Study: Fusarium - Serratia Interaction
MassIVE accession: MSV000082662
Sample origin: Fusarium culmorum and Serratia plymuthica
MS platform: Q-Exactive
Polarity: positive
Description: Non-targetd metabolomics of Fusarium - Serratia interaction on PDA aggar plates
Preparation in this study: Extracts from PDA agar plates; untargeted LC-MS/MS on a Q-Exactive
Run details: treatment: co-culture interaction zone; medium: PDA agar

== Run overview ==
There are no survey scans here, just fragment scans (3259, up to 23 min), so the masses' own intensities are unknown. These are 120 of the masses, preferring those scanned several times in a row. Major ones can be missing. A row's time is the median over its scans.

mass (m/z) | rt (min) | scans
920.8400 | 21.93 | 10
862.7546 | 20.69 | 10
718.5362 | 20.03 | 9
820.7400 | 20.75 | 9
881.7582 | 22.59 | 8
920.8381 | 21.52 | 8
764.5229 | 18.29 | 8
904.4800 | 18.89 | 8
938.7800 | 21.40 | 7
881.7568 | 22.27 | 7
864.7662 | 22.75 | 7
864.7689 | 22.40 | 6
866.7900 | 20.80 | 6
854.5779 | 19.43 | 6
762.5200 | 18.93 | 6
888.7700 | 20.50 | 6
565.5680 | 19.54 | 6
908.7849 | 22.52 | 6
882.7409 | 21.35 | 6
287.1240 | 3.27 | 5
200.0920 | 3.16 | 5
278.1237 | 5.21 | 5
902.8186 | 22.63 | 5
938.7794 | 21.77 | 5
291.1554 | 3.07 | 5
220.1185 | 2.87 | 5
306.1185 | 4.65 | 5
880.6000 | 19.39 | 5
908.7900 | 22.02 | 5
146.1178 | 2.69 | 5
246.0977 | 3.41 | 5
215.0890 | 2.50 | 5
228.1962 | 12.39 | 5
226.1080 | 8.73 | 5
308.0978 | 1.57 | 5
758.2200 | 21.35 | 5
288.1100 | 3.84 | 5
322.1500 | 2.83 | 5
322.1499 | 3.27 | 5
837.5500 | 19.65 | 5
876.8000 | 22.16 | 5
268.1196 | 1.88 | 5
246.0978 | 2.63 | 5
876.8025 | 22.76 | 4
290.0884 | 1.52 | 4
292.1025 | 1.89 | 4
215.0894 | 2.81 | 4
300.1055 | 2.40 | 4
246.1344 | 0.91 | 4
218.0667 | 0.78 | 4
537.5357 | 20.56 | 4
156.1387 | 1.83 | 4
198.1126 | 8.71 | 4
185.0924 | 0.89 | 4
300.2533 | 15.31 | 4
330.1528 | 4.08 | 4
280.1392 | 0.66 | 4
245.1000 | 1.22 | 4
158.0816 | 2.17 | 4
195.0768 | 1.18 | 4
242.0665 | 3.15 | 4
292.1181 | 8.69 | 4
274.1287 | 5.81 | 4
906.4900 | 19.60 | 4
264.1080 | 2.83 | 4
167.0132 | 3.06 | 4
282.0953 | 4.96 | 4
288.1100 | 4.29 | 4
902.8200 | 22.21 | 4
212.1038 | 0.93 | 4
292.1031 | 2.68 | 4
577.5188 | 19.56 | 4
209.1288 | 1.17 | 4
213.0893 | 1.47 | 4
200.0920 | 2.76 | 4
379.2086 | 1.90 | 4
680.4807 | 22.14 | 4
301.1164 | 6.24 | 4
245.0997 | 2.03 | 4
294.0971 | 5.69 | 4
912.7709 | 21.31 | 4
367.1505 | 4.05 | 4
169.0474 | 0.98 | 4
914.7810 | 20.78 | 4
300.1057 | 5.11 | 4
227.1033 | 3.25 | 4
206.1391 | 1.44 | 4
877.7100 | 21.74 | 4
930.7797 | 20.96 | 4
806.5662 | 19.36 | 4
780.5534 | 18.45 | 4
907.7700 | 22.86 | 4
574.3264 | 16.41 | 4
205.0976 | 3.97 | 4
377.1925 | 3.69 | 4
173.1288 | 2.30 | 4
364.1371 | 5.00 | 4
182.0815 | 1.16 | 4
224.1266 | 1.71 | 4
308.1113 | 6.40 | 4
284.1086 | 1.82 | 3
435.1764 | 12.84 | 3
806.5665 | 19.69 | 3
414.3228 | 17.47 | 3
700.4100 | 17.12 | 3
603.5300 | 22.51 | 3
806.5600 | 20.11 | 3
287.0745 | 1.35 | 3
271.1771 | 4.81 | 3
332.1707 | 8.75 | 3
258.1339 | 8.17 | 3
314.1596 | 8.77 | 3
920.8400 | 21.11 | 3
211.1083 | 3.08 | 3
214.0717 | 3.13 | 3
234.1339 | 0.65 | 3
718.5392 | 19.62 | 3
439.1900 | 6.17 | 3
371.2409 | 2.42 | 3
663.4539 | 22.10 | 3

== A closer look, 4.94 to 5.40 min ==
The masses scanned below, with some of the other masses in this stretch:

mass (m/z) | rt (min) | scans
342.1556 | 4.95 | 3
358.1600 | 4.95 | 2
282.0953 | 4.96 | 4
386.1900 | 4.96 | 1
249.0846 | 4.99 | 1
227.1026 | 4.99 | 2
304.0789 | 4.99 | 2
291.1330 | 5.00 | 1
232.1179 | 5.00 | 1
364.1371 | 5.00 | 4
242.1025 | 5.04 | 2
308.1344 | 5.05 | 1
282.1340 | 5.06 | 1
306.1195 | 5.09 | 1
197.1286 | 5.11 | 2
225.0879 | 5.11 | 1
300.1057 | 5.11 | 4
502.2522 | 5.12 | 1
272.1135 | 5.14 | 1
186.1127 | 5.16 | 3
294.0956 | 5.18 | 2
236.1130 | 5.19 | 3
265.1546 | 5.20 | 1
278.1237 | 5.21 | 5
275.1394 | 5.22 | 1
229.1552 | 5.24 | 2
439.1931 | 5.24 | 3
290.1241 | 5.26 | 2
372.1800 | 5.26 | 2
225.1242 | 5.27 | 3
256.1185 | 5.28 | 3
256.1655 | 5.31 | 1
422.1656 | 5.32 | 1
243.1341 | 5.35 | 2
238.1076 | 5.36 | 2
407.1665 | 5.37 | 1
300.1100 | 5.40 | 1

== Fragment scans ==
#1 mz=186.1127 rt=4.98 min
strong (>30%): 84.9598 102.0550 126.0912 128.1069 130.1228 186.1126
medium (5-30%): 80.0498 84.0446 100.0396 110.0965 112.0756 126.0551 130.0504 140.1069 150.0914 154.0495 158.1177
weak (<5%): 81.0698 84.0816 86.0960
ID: The ion is C9H16NO3+. (p = 0.95).
Peaks: 186.1126 precursor | 158.1177 C8H16NO2+ (CO lost) | 150.0914 C9H12NO+ (2 H2O lost) | 140.1069 C8H14NO+ (CH2O2 lost) | 130.1228 C7H16NO+ (C2O2 lost) | 130.0504 C5H8NO3+ (C4H8 lost) | 128.1069 C7H14NO+ (C2H2O2 lost) | 126.0912 C7H12NO+ (C2H4O2 lost) | 126.0551 C6H8NO2+ (C3H8O lost) | 112.0756 C6H10NO+ (C3H6O2 lost) | 110.0965 C7H12N+ (C2H4O3 lost) | 102.0550 C4H8NO2+ (C5H8O lost) | 100.0396 C4H6NO2+ (C5H10O lost) | 86.0960 C5H12N+ | 84.0816 C5H10N+ | 84.0446 C4H6NO+ | 81.0698 C6H9+ | 80.0498 C5H6N+

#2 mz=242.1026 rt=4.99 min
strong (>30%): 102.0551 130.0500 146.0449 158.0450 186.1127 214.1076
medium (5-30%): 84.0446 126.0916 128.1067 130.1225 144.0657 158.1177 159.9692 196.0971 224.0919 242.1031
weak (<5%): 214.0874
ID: The ion is C11H16NO5+. (p = 0.99). Class: Carboxylic acids and derivatives.
Peaks: 242.1031 precursor | 224.0919 C11H14NO4+ (H2O lost) | 214.1076 C10H16NO4+ (CO lost) | 196.0971 C10H14NO3+ (CH2O2 lost) | 186.1127 C9H16NO3+ (C2O2 lost) | 158.1177 C8H16NO2+ (C3O3 lost) | 158.0450 C6H8NO4+ (C5H8O lost) | 146.0449 C5H8NO4+ (C6H8O lost) | 144.0657 C6H10NO3+ (C5H6O2 lost) | 130.0500 C5H8NO3+ | 128.1067 C7H14NO+ | 126.0916 C7H12NO+ | 102.0551 C4H8NO2+ | 84.0446 C4H6NO+

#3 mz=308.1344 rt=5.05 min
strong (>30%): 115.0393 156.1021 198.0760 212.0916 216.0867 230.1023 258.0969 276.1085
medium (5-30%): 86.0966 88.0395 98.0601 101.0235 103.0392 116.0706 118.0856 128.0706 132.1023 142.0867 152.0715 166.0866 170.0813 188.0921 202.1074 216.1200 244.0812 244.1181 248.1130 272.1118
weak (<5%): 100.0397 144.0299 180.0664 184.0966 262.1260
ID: Tentative composition C12H22NO8+. (p = 0.63).
Peaks: 276.1085 C11H18NO7+ (CH4O lost) | 272.1118 C12H18NO6+ (2 H2O lost) | 258.0969 C11H16NO6+ | 248.1130 C10H18NO6+ (C2H4O2 lost) | 244.1181 C11H18NO5+ (CH2O2 + H2O lost) | 244.0812 C10H14NO6+ | 230.1023 C10H16NO5+ (C2H6O3 lost) | 216.0867 C9H14NO5+ (C3H8O3 lost) | 212.0916 C10H14NO4+ | 202.1074 C9H16NO4+ | 198.0760 C9H12NO4+ | 188.0921 C8H14NO4+ | 184.0966 C9H14NO3+ | 180.0664 C9H10NO3+ | 170.0813 C8H12NO3+ | 166.0866 C9H12NO2+ | 156.1021 C8H14NO2+ | 152.0715 C8H10NO2+ | 144.0299 C5H6NO4+ | 142.0867 C7H12NO2+ | 132.1023 C6H14NO2+ | 128.0706 C6H10NO2+ | 118.0856 C5H12NO2+ | 116.0706 C5H10NO2+ | 115.0393 C5H7O3+ | 103.0392 C4H7O3+ | 101.0235 C4H5O3+ | 100.0397 C4H6NO2+ | 98.0601 C5H8NO+ | 88.0395 C3H6NO2+ | 86.0966 C5H12N+

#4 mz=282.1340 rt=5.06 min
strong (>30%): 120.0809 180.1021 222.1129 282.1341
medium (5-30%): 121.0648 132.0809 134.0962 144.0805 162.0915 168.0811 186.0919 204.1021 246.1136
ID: The ion is C14H20NO5+. (p = 0.99).
Peaks: 282.1341 precursor | 246.1136 C14H16NO3+ (2 H2O lost) | 222.1129 C12H16NO3+ (C2H4O2 lost) | 204.1021 C12H14NO2+ (C2H6O3 lost) | 186.0919 C12H12NO+ | 180.1021 C10H14NO2+ | 168.0811 C12H10N+ | 162.0915 C10H12NO+ | 144.0805 C10H10N+ | 134.0962 C9H12N+ | 132.0809 C9H10N+ | 121.0648 C8H9O+ | 120.0809 C8H10N+

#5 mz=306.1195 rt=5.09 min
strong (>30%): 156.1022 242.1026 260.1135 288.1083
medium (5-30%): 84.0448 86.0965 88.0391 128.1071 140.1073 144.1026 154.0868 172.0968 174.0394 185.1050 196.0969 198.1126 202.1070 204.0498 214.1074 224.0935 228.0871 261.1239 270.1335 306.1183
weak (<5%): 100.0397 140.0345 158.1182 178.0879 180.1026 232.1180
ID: Likely formula C12H19NO8 ([M+H]+, ion C12H20NO8+). (p = 0.96).
Peaks: 306.1183 precursor | 288.1083 C12H18NO7+ (H2O lost) | 260.1135 C11H18NO6+ (CH2O2 lost) | 242.1026 C11H16NO5+ (CH2O2 + H2O lost) | 232.1180 C10H18NO5+ (C2H2O3 lost) | 228.0871 C10H14NO5+ (C2H6O3 lost) | 224.0935 C11H14NO4+ | 214.1074 C10H16NO4+ (C2H4O4 lost) | 204.0498 C7H10NO6+ | 202.1070 C9H16NO4+ | 198.1126 C10H16NO3+ | 196.0969 C10H14NO3+ | 180.1026 C10H14NO2+ | 174.0394 C6H8NO5+ | 172.0968 C8H14NO3+ | 158.1182 C8H16NO2+ | 156.1022 C8H14NO2+ | 154.0868 C8H12NO2+ | 144.1026 C7H14NO2+ | 140.1073 C8H14NO+ | 140.0345 C6H6NO3+ | 128.1071 C7H14NO+ | 100.0397 C4H6NO2+ | 88.0391 C3H6NO2+ | 86.0965 C5H12N+ | 84.0448 C4H6NO+

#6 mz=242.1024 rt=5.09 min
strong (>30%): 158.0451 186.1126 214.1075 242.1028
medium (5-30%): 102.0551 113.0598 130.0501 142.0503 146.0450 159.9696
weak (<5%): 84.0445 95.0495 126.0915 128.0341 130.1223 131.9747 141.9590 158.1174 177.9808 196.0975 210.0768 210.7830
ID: The ion is C11H16NO5+. (p = 0.99). Class: Carboxylic acids and derivatives.
Peaks: 242.1028 precursor | 214.1075 C10H16NO4+ (CO lost) | 210.0768 C10H12NO4+ (CH4O lost) | 196.0975 C10H14NO3+ (CH2O2 lost) | 186.1126 C9H16NO3+ (C2O2 lost) | 158.1174 C8H16NO2+ (C3O3 lost) | 158.0451 C6H8NO4+ (C5H8O lost) | 146.0450 C5H8NO4+ (C6H8O lost) | 142.0503 C6H8NO3+ | 130.0501 C5H8NO3+ | 128.0341 C5H6NO3+ | 126.0915 C7H12NO+ | 113.0598 C6H9O2+ | 102.0551 C4H8NO2+ | 95.0495 C6H7O+ | 84.0445 C4H6NO+

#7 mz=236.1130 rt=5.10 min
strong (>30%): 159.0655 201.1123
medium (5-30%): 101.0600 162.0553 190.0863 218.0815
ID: Likely formula C9H14O6 ([M+NH4]+, ion C9H18NO6+). (p = 0.94).
Peaks: 159.0655 C7H11O4+ (C2H7NO2 lost) | 101.0600 C5H9O2+
Ranked candidates for C9H14O6 [M+NH4]+: triacetin, CC(=O)OCC(COC(C)=O)OC(C)=O: 23% | 1,1-diacetyloxypropan-2-yl acetate, CC(=O)OC(C)C(OC(C)=O)OC(C)=O: 9% | 6-(acetyloxymethoxy)-6-oxohexanoic acid, CC(=O)OCOC(=O)CCCCC(=O)O: 9% | 3,3-diacetyloxypropyl acetate, CC(=O)OCCC(OC(C)=O)OC(C)=O: 5% | something else: 54%

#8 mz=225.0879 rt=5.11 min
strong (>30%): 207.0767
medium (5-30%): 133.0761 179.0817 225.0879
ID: Likely formula C10H12N2O4 ([M+H]+, ion C10H13N2O4+). (p = 0.98).
Peaks: 225.0879 precursor | 207.0767 C10H11N2O3+ (H2O lost) | 179.0817 C9H11N2O2+ (CH2O2 lost) | 133.0761 C8H9N2+ (C2H4O4 lost)
Ranked candidates for C10H12N2O4 [M+H]+: 3-[5-(2-carboxyethyl)pyrazin-2-yl]propanoic acid, O=C(O)CCc1cnc(CCC(=O)O)cn1: 28% | something else: 72%

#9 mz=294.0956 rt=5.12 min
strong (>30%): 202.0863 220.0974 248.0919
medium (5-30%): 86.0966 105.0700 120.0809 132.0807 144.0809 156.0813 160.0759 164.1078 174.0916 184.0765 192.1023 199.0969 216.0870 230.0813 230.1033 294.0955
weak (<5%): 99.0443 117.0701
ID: The ion is C14H16NO6+. (p = 1.00). Class: Carboxylic acids and derivatives.
Peaks: 294.0955 precursor | 248.0919 C13H14NO4+ (CH2O2 lost) | 230.0813 C13H12NO3+ (CH2O2 + H2O lost) | 220.0974 C12H14NO3+ (C2H2O3 lost) | 202.0863 C12H12NO2+ (C2H4O4 lost) | 192.1023 C11H14NO2+ | 184.0765 C12H10NO+ | 174.0916 C11H12NO+ | 164.1078 C10H14NO+ | 160.0759 C10H10NO+ | 156.0813 C11H10N+ | 144.0809 C10H10N+ | 132.0807 C9H10N+ | 120.0809 C8H10N+ | 117.0701 C9H9+ | 105.0700 C8H9+ | 99.0443 C5H7O2+

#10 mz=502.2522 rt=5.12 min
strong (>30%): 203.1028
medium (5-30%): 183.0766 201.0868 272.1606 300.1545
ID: Likely formula C21H35N5O9 ([M+H]+, ion C21H36N5O9+). (p = 0.97).
Peaks: 300.1545 C13H22N3O5+ | 272.1606 C12H22N3O4+ | 203.1028 C8H15N2O4+ | 201.0868 C8H13N2O4+ | 183.0766 C8H11N2O3+

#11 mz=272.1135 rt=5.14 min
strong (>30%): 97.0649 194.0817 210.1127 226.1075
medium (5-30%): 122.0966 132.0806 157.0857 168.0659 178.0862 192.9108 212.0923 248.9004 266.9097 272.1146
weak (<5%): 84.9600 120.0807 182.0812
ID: Likely formula C12H17NO6 ([M+H]+, ion C12H18NO6+). (p = 0.91).
Peaks: 272.1146 precursor | 226.1075 C11H16NO4+ (CH2O2 lost) | 212.0923 C10H14NO4+ (C2H4O2 lost) | 210.1127 C11H16NO3+ (CH2O3 lost) | 194.0817 C10H12NO3+ (C2H6O3 lost) | 182.0812 C9H12NO3+ (C3H6O3 lost) | 178.0862 C10H12NO2+ (C2H6O4 lost) | 168.0659 C8H10NO3+ | 157.0857 C8H13O3+ | 132.0806 C9H10N+ | 122.0966 C8H12N+ | 120.0807 C8H10N+ | 97.0649 C6H9O+

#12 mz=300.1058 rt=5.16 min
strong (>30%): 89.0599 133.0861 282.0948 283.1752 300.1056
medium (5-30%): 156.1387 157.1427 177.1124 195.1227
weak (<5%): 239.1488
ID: Likely formula C11H19NO7 ([M+Na]+, ion C11H19NNaO7+). This ion alone may not settle the call. (p = 0.91).
Peaks: 300.1056 precursor | 282.0948 C11H17NNaO6+ (H2O lost) | 195.1227 C8H19O5+ | 177.1124 C8H17O4+ | 133.0861 C6H13O3+ | 89.0599 C4H9O2+

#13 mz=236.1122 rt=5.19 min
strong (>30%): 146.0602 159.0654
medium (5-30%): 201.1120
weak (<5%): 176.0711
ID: The ion is C9H18NO6+. (p = 1.00).
Peaks: 159.0654 C7H11O4+ (C2H7NO2 lost)

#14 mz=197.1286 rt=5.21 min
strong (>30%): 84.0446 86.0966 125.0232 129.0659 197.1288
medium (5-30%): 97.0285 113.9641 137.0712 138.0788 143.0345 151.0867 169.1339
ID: Fasoracetam, O=C1CCC(C(=O)N2CCCCC2)N1; C10H16N2O2, [M+H]+. No standard was run. (p = 0.94).
Peaks: 197.1288 precursor | 169.1339 C9H17N2O+ (CO lost) | 151.0867 C8H11N2O+ (C2H6O lost) | 138.0788 C7H10N2O+• | 137.0712 C7H9N2O+ (C3H8O lost) | 129.0659 C5H9N2O2+ (C5H8 lost) | 97.0285 C5H5O2+ | 86.0966 C5H12N+ (*N1CCCCC1) | 84.0446 C4H6NO+ (*C1CCC(=O)N1)
Ranked candidates for C10H16N2O2 [M+H]+: Fasoracetam, O=C1CCC(C(=O)N2CCCCC2)N1: 94% | something else: 6%

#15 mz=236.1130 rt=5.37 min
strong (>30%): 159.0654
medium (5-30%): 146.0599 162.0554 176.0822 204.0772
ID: Tentatively triacetin, CC(=O)OCC(COC(C)=O)OC(C)=O (C9H14O6, [M+NH4]+). (p = 0.59).
Peaks: 159.0654 C7H11O4+ (C2H7NO2 lost)
Ranked candidates for C9H14O6 [M+NH4]+: triacetin, CC(=O)OCC(COC(C)=O)OC(C)=O: 59% | something else: 41%

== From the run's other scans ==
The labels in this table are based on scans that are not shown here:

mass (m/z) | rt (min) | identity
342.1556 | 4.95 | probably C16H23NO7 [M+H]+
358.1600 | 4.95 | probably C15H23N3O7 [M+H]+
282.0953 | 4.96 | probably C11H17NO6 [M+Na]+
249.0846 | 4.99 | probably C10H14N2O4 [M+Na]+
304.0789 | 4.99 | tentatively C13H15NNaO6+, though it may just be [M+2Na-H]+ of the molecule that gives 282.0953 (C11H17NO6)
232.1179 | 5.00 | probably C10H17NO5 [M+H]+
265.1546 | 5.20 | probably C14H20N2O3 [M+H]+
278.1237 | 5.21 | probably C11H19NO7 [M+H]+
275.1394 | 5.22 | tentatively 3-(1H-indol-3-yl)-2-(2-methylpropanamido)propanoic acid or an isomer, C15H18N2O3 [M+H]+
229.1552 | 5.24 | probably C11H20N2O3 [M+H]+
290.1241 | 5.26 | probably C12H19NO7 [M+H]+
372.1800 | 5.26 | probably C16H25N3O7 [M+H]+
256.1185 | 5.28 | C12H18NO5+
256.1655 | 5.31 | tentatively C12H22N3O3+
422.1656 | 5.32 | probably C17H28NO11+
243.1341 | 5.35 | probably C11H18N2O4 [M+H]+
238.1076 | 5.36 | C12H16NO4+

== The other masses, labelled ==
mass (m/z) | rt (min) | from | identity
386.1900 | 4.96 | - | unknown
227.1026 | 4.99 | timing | probably [M+H]+ of the molecule that gives 249.0846 (C10H14N2O4)
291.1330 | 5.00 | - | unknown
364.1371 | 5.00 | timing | probably [M+Na]+ of the molecule that gives 342.1556 (C16H23NO7)
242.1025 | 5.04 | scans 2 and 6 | C11H16NO5+
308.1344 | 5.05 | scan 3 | tentatively C12H22NO8+
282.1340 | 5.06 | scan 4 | C14H20NO5+
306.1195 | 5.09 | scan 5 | probably C12H19NO8 [M+H]+
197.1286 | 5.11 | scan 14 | Fasoracetam, C10H16N2O2 [M+H]+
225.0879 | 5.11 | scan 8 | probably C10H12N2O4 [M+H]+
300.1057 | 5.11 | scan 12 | probably C11H19NO7 [M+Na]+
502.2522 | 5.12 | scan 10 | probably C21H35N5O9 [M+H]+
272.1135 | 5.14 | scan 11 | probably C12H17NO6 [M+H]+
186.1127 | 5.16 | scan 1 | C9H16NO3+
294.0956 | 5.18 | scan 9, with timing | C14H16NO6+, though it may just be [M+Na]+ of the molecule that gives 272.1135 (C12H17NO6)
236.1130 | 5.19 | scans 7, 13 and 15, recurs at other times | tentatively triacetin, C9H14O6 [M+NH4]+ (perhaps background, or a peak's tail)
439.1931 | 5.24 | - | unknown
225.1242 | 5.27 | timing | probably [M+H-H2O]+ of the molecule that gives 243.1341 (C11H18N2O4)
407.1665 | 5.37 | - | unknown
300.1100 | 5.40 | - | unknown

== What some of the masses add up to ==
- At 4.95 min, 2 masses probably come from one molecule, C16H23NO7: 342.1556 [M+H]+ and 364.1371 [M+Na]+.
- At 4.99 min, 2 masses probably come from one molecule, C10H14N2O4: 249.0846 [M+Na]+ and 227.1026 [M+H]+.
- At 5.35 min, 2 masses probably come from one molecule, C11H18N2O4: 243.1341 [M+H]+ and 225.1242 [M+H-H2O]+.